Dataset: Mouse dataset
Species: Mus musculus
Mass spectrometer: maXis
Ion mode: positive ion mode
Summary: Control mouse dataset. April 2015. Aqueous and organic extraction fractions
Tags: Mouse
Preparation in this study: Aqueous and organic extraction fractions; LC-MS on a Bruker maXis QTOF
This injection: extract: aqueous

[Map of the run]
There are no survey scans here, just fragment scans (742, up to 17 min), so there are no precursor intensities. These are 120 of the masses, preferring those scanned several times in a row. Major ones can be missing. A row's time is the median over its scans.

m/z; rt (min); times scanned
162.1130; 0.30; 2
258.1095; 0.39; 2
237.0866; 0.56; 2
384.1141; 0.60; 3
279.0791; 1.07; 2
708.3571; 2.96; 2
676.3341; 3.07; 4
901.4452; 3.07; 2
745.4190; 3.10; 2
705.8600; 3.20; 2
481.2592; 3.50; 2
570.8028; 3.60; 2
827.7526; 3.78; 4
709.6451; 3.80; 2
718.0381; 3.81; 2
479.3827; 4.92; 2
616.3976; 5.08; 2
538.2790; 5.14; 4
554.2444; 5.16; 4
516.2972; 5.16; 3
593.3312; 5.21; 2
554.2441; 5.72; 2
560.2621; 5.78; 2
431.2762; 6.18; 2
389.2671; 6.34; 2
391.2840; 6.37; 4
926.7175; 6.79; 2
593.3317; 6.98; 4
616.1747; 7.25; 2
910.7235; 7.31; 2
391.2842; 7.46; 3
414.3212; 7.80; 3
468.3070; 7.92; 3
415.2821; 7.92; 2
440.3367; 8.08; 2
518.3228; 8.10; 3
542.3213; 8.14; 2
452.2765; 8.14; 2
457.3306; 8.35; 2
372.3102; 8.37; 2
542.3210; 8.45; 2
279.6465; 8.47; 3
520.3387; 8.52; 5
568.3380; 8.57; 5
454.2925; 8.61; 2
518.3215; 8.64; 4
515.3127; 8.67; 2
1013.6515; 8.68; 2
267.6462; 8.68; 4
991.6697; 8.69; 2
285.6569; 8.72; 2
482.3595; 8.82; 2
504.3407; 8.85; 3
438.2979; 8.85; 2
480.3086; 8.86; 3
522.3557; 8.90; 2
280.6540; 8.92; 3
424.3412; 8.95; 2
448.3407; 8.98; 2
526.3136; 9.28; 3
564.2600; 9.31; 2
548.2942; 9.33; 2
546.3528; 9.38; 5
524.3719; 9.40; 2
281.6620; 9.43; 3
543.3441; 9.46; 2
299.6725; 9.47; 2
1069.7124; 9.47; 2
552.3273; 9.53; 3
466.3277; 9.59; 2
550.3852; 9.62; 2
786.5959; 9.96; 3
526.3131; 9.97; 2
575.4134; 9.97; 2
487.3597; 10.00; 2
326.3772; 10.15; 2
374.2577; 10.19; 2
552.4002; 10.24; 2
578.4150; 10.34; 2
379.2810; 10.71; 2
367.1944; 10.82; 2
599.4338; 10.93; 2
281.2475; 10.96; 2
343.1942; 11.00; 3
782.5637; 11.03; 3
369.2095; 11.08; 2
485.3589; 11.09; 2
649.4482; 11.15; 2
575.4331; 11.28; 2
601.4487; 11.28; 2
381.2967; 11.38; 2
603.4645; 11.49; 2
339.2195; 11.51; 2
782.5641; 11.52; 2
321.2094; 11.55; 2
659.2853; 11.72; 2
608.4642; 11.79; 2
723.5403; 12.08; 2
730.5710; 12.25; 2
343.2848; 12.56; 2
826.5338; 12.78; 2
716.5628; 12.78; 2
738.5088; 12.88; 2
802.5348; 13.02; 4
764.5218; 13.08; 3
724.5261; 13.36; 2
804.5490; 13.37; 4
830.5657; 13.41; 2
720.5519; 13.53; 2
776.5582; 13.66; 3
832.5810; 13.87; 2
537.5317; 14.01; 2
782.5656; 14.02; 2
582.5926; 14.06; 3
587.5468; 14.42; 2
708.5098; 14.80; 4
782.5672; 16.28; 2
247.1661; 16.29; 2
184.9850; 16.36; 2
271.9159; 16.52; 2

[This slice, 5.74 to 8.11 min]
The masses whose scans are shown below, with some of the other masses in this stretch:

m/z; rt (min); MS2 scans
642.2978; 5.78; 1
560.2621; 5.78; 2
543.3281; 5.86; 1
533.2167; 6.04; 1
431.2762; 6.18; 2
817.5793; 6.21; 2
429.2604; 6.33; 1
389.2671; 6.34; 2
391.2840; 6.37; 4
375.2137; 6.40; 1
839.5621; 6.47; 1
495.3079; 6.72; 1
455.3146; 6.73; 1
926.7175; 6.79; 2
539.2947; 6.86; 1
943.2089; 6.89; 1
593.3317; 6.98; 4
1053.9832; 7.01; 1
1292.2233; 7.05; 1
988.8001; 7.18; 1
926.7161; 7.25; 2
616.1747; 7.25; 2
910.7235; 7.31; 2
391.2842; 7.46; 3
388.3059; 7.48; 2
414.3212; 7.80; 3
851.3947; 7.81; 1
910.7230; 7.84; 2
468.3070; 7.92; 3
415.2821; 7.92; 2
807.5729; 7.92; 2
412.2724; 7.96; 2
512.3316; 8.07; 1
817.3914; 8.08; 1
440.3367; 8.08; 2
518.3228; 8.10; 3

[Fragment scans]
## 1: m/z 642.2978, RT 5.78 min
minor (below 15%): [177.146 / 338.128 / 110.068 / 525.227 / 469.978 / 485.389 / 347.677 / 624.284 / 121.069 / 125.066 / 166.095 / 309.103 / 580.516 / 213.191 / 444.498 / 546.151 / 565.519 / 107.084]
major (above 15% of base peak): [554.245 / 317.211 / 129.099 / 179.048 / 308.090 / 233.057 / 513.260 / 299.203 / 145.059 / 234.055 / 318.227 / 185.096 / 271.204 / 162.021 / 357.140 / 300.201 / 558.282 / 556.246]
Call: Neutral losses: H2O to 624.284.

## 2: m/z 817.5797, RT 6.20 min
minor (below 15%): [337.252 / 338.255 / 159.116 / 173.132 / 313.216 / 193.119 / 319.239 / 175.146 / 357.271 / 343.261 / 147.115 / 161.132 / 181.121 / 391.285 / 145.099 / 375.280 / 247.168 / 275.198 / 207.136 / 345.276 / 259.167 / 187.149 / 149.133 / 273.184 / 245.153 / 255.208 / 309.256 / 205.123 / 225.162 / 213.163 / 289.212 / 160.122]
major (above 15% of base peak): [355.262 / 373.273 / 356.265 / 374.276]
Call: Ion formula C48H81O10+; adduct and structure open. Class: Steroids and steroid derivatives.
Peak formulas, by exact mass:
  373.273 C24H37O3+
  355.262 C24H35O2+
  337.252 C24H33O+
  313.216 C21H29O2+
  173.132 C13H17+
  159.116 C12H15+

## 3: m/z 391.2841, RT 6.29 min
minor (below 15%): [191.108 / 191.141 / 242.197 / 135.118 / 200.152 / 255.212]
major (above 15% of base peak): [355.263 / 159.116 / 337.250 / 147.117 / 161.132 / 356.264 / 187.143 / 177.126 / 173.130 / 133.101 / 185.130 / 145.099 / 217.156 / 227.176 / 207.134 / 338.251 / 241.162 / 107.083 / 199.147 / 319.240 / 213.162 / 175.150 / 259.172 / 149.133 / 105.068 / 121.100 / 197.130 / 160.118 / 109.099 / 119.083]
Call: Likely formula C24H38O4 ([M+H]+, ion C24H39O4+). Class: Steroids and steroid derivatives.
Peak formulas, by exact mass:
  355.263 C24H35O2+
  337.250 C24H33O+
  319.240 C24H31+
  217.156 C15H21O+
  213.162 C16H21+
  199.147 C15H19+
  197.130 C15H17+
  191.141 C13H19O+
  185.130 C14H17+
  177.126 C12H17O+
  161.132 C12H17+
  159.116 C12H15+
  149.133 C11H17+
  147.117 C11H15+
  145.099 C11H13+
  133.101 C10H13+
  121.100 C9H13+
  105.068 C8H9+
Chance of each structure:
  CC(CCC(=O)O)C1CCC2C3CC(=O)C4CC(O)CCC4(C)C3CCC12C as [M+H]+ (16%)
  3beta,7beta-Dihydroxychol-5-en-24-oic Acid, CC(CCC(=O)O)C1CCC2C3C(O)C=C4CC(O)CCC4(C)C3CCC12C as [M+H]+ (6%)
  Muricholic acid, CC(CCC(=O)O)C1CCC2C3C(O)C(O)C4CC(O)CCC4(C)C3CCC12C as [M+H-H2O]+ (4%)
  12alpha-hydroxy-3-oxo-5beta-cholan-24-oate, CC(CCC(=O)O)C1CCC2C3CCC4CC(=O)CCC4(C)C3CC(O)C12C as [M+H]+ (4%)
  something else (70%)

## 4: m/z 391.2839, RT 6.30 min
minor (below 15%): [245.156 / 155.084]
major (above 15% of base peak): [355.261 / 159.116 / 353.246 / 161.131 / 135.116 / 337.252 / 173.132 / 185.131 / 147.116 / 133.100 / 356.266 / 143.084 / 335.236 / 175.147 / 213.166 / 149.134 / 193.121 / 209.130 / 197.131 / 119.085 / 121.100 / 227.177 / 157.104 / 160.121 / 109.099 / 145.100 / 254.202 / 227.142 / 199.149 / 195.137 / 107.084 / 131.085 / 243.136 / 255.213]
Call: Ion formula C24H39O4+; adduct and structure open. Class: Steroids and steroid derivatives.
Peak formulas, by exact mass:
  355.261 C24H35O2+
  337.252 C24H33O+
  254.202 C19H26+•
  227.177 C17H23+
  209.130 C16H17+
  197.131 C15H17+
  195.137 C12H19O2+
  193.121 C12H17O2+
  185.131 C14H17+
  175.147 C13H19+
  173.132 C13H17+
  161.131 C12H17+
  159.116 C12H15+
  155.084 C12H11+
  147.116 C11H15+
  145.100 C11H13+
  143.084 C11H11+
  135.116 C10H15+
  133.100 C10H13+
  131.085 C10H11+
  121.100 C9H13+
  119.085 C9H11+
  109.099 C8H13+

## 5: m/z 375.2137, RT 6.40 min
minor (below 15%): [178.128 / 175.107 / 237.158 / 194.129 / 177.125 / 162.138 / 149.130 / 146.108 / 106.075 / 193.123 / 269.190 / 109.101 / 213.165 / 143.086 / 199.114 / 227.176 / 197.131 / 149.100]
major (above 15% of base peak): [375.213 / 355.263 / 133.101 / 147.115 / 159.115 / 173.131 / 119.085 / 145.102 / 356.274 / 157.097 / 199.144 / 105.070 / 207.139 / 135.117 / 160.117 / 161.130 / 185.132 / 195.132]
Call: Ion formula probably C20H32NaO5+.
Peak formulas, by exact mass:
  375.213 C20H32NaO5+ precursor
  269.190 C19H25O+
  197.131 C15H17+
  194.129 C12H18O2+•
  185.132 C14H17+
  177.125 C10H18NaO+
  175.107 C10H16NaO+
  173.131 C13H17+
  147.115 C11H15+
  146.108 C11H14+•
  143.086 C11H11+
  135.117 C10H15+
  133.101 C10H13+
  119.085 C9H11+
  109.101 C8H13+
  105.070 C8H9+

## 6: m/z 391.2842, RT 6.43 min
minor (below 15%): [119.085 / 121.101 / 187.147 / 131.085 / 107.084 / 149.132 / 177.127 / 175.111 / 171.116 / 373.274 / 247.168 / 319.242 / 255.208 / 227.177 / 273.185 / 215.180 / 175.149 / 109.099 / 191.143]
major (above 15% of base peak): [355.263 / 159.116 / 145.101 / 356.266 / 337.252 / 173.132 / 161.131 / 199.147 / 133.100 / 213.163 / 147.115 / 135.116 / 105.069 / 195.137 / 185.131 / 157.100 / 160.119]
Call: Likely formula C24H40O5 ([M+H-H2O]+, ion C24H39O4+). Class: Steroids and steroid derivatives.
Peak formulas, by exact mass:
  373.274 C24H37O3+
  355.263 C24H35O2+
  337.252 C24H33O+
  319.242 C24H31+
  273.185 C18H25O2+
  255.208 C19H27+
  247.168 C16H23O2+
  227.177 C17H23+
  215.180 C16H23+
  213.163 C16H21+
  199.147 C15H19+
  195.137 C12H19O2+
  191.143 C13H19O+
  187.147 C14H19+
  185.131 C14H17+
  177.127 C12H17O+
  175.149 C13H19+
  175.111 C12H15O+
  173.132 C13H17+
  171.116 C13H15+
  161.131 C12H17+
  159.116 C12H15+
  157.100 C12H13+
  149.132 C11H17+
  147.115 C11H15+
  145.101 C11H13+
  135.116 C10H15+
  133.100 C10H13+
  131.085 C10H11+
  121.101 C9H13+
  119.085 C9H11+
  109.099 C8H13+
  107.084 C8H11+
  105.069 C8H9+
Chance of each structure:
  3alpha,12alpha-Dihydroxy-5beta-chol-8-en-24-oic Acid, CC(CCC(=O)O)C1CCC2C3=C(CC(O)C21C)C1(C)CCC(O)CC1CC3 as [M+H]+ (16%)
  cholic acid, CC(CCC(=O)O)C1CCC2C3C(O)CC4CC(O)CCC4(C)C3CC(O)C12C as [M+H-H2O]+ (10%)
  avicholic acid, CC(CCC(=O)O)C1C(O)CC2C3C(O)CC4CC(O)CCC4(C)C3CCC21C as [M+H-H2O]+ (3%)
  something else (71%)

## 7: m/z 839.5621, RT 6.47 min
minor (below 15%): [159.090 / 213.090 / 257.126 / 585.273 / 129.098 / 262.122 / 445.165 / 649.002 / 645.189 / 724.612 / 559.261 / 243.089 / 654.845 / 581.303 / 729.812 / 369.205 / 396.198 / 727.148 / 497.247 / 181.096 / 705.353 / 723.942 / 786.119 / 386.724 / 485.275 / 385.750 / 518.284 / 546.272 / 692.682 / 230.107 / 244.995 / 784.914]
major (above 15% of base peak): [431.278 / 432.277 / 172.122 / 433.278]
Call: Ion formula C48H80NaO10+; adduct and structure open. This scan alone may not settle the call.

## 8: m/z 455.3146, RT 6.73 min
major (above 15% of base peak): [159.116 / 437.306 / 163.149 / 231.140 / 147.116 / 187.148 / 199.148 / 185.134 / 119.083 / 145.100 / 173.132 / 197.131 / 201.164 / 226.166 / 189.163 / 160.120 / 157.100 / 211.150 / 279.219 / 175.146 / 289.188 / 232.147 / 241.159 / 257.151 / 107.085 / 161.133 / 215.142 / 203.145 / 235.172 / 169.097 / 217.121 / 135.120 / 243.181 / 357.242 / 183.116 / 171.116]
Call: Ion formula probably C29H43O4+.
Peak formulas, by exact mass:
  437.306 C29H41O3+
  357.242 C23H33O3+
  257.151 C17H21O2+
  241.159 C17H21O+
  217.121 C14H17O2+
  215.142 C15H19O+
  201.164 C15H21+
  199.148 C15H19+
  197.131 C15H17+
  189.163 C14H21+
  187.148 C14H19+
  183.116 C14H15+
  173.132 C13H17+
  171.116 C13H15+
  161.133 C12H17+
  159.116 C12H15+
  157.100 C12H13+
  147.116 C11H15+
  145.100 C11H13+
  107.085 C8H11+

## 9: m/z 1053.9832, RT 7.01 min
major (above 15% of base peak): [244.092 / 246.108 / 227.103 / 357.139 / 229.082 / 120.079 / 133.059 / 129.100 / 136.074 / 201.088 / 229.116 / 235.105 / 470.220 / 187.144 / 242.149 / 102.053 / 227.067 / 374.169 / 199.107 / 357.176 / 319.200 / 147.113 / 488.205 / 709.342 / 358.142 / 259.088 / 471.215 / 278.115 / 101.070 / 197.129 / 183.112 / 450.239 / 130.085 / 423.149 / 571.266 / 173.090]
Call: Fragments with one fitting formula: 101.070 C4H9N2O+.

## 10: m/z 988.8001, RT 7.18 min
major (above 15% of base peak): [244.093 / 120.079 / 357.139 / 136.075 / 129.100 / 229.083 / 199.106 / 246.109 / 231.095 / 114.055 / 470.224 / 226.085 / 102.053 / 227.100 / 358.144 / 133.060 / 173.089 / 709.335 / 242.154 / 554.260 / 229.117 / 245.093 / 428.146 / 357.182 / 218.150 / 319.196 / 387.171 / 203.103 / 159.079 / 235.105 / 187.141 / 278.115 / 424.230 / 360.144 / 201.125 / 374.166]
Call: Fragments with one fitting formula: 114.055 C5H8NO2+, 102.053 C4H8NO2+.

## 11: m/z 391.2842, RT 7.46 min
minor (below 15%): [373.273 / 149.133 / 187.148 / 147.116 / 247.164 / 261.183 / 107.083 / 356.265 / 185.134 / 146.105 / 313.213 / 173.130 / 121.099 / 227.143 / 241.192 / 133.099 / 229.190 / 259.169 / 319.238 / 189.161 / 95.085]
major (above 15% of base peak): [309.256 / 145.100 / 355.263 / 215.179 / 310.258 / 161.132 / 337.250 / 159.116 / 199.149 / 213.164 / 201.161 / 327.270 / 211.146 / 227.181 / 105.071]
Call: C24H38O4, [M+H]+: 12-Ketolithocholic acid or an isomer (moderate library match). C(C)(CCC(=O)O)C1CCC2C3CCC4CC(O)CCC4(C)C3CC(=O)C12C. Compound class: Lipids and lipid-like molecules > Steroids and steroid derivatives.
Peak formulas, by exact mass:
  373.273 C24H37O3+
  355.263 C24H35O2+
  337.250 C24H33O+
  319.238 C24H31+
  309.256 C23H33+
  261.183 C17H25O2+
  259.169 C17H23O2+
  215.179 C16H23+
  213.164 C16H21+
  211.146 C16H19+
  199.149 C15H19+
  187.148 C14H19+
  161.132 C12H17+
  159.116 C12H15+
  149.133 C11H17+
  147.116 C11H15+
  145.100 C11H13+
  133.099 C10H13+
  105.071 C8H9+
  95.085 C7H11+

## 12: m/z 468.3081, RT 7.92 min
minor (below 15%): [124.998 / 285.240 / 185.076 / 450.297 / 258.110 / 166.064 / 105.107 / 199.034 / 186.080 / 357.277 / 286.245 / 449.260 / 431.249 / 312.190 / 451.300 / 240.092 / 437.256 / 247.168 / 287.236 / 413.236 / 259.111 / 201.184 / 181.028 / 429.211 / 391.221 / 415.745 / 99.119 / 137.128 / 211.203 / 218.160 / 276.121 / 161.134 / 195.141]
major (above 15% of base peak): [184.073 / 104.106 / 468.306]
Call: lysophosphatidylcholine; LPC 14:0; C22H46NO7P; [M+H]+. The spectrum gives chain length, not branching or attachment site.
Peak formulas, by exact mass:
  468.306 C22H47NO7P+ precursor
  450.297 C22H45NO6P+
  285.240 C17H33O3+
  258.110 C8H21NO6P+
  124.998 C2H6O4P+
  104.106 C5H14NO+

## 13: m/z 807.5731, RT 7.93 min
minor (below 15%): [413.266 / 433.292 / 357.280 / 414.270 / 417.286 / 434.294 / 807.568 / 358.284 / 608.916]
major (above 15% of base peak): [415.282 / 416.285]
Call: Ion formula C48H80NaO8+; adduct and structure open. Class: Steroids and steroid derivatives.

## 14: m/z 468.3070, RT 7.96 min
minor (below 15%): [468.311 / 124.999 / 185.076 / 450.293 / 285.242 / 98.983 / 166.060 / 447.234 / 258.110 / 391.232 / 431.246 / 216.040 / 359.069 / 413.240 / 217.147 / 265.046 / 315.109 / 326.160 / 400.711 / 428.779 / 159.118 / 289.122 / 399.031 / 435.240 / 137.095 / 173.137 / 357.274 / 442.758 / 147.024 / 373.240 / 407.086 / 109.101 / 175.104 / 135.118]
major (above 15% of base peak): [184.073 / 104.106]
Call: Level 3: LPC 14:0 | C22H46NO7P | [M+H]+. The spectrum gives chain length, not branching or attachment site.
Peak formulas, by exact mass:
  468.311 C22H47NO7P+ precursor
  450.293 C22H45NO6P+
  285.242 C17H33O3+
  124.999 C2H6O4P+
  104.106 C5H14NO+

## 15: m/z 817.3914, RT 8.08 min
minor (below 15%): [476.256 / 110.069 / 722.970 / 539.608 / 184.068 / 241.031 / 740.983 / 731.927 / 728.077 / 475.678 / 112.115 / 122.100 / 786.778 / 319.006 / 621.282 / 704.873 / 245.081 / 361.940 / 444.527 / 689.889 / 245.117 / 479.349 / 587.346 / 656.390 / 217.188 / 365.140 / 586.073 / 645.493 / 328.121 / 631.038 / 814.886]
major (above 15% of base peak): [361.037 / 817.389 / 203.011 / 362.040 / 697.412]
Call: Ion formula probably C41H62NaO15+. This scan alone may not settle the call.
Peak formulas, by exact mass:
  817.389 C41H62NaO15+ precursor
  621.282 C30H46NaO12+
  245.117 C15H17O3+
  245.081 C14H13O4+
  241.031 C8H10NaO7+
Chance of each structure for C41H62O15 [M+Na]+:
  Betavulgaroside IV, CC1(C)CCC2(C(=O)O)CCC3(C)C(=CCC4C5(C)CCC(OC6OC(C(=O)O)C(O)C(OC(OCC(=O)O)C(O)C(=O)O)C6O)C(C)(C)C5CCC43C)C2C1 (25%)
  something else (75%)

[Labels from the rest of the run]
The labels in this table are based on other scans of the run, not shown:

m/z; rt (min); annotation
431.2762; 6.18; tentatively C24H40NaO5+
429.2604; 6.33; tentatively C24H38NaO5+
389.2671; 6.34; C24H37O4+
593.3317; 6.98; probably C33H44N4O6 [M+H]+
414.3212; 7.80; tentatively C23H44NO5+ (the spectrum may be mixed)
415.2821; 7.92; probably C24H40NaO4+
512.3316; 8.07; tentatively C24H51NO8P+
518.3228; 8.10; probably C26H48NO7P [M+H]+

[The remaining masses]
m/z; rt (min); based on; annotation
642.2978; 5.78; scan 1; unlabelled
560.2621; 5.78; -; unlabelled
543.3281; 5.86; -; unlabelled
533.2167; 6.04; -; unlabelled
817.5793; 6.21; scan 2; C48H81O10+
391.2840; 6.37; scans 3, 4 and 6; probably C24H38O4 [M+H]+
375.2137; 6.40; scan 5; tentatively C20H32NaO5+
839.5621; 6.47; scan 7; probably C48H80NaO10+
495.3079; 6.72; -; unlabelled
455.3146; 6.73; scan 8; tentatively C29H43O4+
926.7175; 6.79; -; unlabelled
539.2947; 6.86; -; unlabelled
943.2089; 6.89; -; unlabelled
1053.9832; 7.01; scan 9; unlabelled
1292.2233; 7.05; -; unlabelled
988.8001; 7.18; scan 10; unlabelled
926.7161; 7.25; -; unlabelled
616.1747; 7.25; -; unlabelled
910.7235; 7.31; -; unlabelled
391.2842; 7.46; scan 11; tentatively 12-Ketolithocholic acid or an isomer, C24H38O4 [M+H]+
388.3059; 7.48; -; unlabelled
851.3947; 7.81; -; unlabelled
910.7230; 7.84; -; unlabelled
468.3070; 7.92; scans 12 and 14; LPC 14:0, C22H46NO7P [M+H]+
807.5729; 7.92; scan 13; C48H80NaO8+
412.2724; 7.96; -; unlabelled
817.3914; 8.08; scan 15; tentatively C41H62NaO15+
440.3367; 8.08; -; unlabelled